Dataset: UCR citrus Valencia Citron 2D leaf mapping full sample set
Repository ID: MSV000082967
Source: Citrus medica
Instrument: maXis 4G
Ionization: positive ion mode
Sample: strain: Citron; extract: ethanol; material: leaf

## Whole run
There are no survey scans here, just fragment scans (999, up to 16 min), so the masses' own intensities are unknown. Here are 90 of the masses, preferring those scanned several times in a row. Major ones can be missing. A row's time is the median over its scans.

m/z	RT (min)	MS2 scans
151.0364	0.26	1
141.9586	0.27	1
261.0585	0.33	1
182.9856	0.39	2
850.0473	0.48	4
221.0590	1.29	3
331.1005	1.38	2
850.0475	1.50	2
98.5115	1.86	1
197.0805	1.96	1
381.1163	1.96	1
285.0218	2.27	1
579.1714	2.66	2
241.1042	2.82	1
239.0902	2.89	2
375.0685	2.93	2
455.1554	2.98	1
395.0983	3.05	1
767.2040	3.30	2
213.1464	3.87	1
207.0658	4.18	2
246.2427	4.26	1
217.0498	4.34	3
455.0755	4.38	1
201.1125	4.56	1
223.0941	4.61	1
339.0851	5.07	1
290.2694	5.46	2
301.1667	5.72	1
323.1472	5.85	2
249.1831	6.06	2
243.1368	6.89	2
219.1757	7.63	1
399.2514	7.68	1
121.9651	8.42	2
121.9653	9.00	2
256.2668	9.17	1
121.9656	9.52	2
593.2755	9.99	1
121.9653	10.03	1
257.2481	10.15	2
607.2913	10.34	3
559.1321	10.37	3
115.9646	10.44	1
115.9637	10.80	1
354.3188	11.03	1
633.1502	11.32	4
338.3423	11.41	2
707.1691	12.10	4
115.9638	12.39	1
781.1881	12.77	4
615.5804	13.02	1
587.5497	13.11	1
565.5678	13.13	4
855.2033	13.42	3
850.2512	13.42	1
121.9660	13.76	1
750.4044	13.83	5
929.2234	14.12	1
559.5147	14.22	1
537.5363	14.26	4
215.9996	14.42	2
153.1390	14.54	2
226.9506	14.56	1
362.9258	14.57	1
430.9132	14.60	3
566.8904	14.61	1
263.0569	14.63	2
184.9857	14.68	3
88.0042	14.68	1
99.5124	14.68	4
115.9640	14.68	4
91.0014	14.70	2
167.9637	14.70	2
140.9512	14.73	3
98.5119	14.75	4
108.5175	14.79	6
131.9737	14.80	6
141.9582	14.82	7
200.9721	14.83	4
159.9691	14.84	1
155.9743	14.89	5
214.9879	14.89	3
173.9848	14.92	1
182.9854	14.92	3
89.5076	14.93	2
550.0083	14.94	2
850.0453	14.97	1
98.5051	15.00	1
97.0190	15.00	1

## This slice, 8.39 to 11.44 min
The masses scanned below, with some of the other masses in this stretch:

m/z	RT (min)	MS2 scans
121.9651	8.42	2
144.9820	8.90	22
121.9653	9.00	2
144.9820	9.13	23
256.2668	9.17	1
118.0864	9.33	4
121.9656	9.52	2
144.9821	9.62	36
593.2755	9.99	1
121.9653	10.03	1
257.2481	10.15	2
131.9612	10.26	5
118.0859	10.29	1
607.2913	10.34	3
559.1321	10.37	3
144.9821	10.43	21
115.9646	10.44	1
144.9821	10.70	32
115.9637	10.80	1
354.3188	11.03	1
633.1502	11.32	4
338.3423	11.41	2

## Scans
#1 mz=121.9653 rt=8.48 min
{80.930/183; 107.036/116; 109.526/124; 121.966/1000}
Likely inorganic or metal-containing ion. A better scan would help confirm this.

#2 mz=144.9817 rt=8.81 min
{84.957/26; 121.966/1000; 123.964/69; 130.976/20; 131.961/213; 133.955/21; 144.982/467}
Likely inorganic or metal-containing ion.

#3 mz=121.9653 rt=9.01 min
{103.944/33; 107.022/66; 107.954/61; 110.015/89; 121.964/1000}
Likely inorganic or metal-containing ion. A better scan would help confirm this.

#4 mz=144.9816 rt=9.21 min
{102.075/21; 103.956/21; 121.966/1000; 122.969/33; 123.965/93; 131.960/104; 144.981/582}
Likely inorganic or metal-containing ion.

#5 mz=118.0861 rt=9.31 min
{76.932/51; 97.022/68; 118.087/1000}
Tentative composition C5H12NO2+. A better scan would help confirm this.

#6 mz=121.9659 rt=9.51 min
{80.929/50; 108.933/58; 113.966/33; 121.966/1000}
Likely inorganic or metal-containing ion.

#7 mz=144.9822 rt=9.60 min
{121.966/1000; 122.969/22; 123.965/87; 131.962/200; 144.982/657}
Likely inorganic or metal-containing ion.

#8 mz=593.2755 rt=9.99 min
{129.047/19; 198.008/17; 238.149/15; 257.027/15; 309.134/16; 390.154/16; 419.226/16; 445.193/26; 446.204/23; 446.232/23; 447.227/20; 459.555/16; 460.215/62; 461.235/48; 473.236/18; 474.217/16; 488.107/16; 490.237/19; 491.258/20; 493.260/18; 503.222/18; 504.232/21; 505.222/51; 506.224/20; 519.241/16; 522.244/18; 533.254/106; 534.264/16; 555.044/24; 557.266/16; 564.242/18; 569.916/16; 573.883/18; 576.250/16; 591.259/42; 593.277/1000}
Tentative composition C35H37N4O5+.
Fragment ions: m/z 309.134 C17H17N4O2+; m/z 445.193 C30H25N2O2+; m/z 446.204 C26H28N3O4+; m/z 446.232 C28H32NO4+; m/z 447.227 C27H31N2O4+; m/z 461.235 C30H29N4O+; m/z 474.217 C31H28N3O2+; m/z 490.237 C33H32NO3+; m/z 493.260 C31H33N4O2+; m/z 505.222 C31H29N4O3+ loss of C4H8O2; m/z 519.241 C32H31N4O3+ loss of C3H6O2; m/z 533.254 C33H33N4O3+ loss of C2H4O2; m/z 576.250 C35H34N3O5+ loss of NH3; m/z 593.277 C35H37N4O5+ precursor

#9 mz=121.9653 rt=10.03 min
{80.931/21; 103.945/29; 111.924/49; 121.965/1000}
Likely inorganic or metal-containing ion. A better scan would help confirm this.

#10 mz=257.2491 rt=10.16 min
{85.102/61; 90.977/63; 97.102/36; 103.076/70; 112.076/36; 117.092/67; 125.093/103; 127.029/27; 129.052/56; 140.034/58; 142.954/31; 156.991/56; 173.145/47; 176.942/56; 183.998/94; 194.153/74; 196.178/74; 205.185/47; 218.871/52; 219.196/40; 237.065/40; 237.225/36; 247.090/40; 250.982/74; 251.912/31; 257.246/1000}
Composition C16H33O2+; not identified further. A better scan would help confirm this.

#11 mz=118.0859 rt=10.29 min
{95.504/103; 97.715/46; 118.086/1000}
Composition C5H12NO2+; not identified further. A better scan would help confirm this.

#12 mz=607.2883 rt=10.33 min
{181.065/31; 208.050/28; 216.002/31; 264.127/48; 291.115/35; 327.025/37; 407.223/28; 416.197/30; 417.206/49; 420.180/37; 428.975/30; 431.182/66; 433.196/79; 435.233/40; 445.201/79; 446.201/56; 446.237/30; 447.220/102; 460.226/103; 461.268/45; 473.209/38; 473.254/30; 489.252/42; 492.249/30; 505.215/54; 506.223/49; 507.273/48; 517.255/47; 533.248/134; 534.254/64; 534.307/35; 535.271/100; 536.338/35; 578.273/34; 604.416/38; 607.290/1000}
Tentative composition C36H39N4O5+. A better scan would help confirm this.
Possible structures for C36H38N4O5 [M+H]+ (probability): C=CC1=C(C)C2=NC1=CC1=NC(=CC3=NC(=Cc4[nH]c(c(=C(C)O)c4C)=C2)C(C)=C3CCC(=O)OC)C(CCC(=O)OC)=C1C: 0.15; C=CC1=C(C)C2=NC1=Cc1[nH]c(c(=C(C)O)c1C)=CC1=NC(=CC3=NC(=C2)C(C)=C3CCC(=O)OC)C(CCC(=O)OC)=C1C: 0.13; C=Cc1c(C)c2cc3[nH]c(c(C)c3C=C)c(=O)c3nc(cc4[nH]c(cc1[nH]2)c(C)c4CCC(=O)OC)C(CCC(=O)OC)=C3C: 0.08; C=Cc1c(C)c2cc3nc(cc4[nH]c(cc5nc(cc1[nH]2)C1(C)OC51C=C)c(C)c4CCC(=O)OC)C(CCC(=O)OC)=C3C: 0.07; C=CC1=C(C)C2=NC1=CC1=C(O)C(C)(C=C)C(=CC3=NC(=CC4=NC(=C2)C(C)=C4CCC(=O)OC)C(CCC(=O)OC)=C3C)N1: 0.04; not listed: 0.53
Fragment ions: m/z 181.065 C13H9O+; m/z 291.115 C23H15+; m/z 420.180 C25H26NO5+; m/z 435.233 C31H31O2+; m/z 447.220 C29H27N4O+; m/z 460.226 C32H30NO2+; m/z 506.223 C35H28N3O+; m/z 507.273 C32H35N4O2+; m/z 535.271 C33H35N4O3+ loss of C3H4O2; m/z 607.290 C36H39N4O5+ precursor

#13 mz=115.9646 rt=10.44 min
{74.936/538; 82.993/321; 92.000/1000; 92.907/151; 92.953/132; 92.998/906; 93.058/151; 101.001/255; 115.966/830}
Likely inorganic or metal-containing ion. A better scan would help confirm this.

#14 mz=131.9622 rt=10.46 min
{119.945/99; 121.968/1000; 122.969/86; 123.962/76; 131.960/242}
Likely inorganic or metal-containing ion. A better scan would help confirm this.

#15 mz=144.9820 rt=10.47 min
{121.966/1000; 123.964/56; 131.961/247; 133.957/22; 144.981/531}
Likely inorganic or metal-containing ion.

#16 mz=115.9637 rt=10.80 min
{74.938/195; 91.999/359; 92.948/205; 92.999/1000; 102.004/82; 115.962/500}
Likely inorganic or metal-containing ion. A better scan would help confirm this.

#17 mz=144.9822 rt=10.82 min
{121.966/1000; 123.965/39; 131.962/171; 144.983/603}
Likely inorganic or metal-containing ion.

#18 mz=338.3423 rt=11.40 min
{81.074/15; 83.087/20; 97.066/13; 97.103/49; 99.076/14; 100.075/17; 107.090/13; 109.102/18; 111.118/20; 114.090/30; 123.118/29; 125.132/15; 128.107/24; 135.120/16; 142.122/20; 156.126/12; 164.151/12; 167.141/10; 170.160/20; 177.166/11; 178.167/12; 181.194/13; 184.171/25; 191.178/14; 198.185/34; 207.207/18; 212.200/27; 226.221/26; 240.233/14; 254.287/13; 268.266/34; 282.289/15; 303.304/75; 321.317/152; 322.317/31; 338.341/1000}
Composition C22H44NO+; not identified further. A better scan would help confirm this.

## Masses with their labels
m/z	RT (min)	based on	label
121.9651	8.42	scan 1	probably an inorganic or metal-containing ion
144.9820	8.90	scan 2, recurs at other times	probably an inorganic or metal-containing ion (perhaps background, or a peak's tail)
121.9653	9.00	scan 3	probably an inorganic or metal-containing ion
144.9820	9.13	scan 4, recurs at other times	probably an inorganic or metal-containing ion (perhaps background, or a peak's tail)
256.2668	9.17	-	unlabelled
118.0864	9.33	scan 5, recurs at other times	tentatively C5H12NO2+ (perhaps background, or a peak's tail)
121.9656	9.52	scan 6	probably an inorganic or metal-containing ion
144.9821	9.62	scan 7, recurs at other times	probably an inorganic or metal-containing ion (perhaps background, or a peak's tail)
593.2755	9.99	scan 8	tentatively C35H37N4O5+
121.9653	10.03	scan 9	probably an inorganic or metal-containing ion
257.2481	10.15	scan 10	probably C16H33O2+
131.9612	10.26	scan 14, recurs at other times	probably an inorganic or metal-containing ion (perhaps background, or a peak's tail)
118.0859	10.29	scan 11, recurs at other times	probably C5H12NO2+ (perhaps background, or a peak's tail)
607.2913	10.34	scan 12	tentatively C36H39N4O5+
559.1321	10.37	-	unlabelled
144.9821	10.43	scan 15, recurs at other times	probably an inorganic or metal-containing ion (perhaps background, or a peak's tail)
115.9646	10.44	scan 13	probably an inorganic or metal-containing ion
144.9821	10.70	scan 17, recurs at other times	probably an inorganic or metal-containing ion (perhaps background, or a peak's tail)
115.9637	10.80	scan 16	probably an inorganic or metal-containing ion
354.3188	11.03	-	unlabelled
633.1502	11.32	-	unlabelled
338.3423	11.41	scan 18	probably C22H44NO+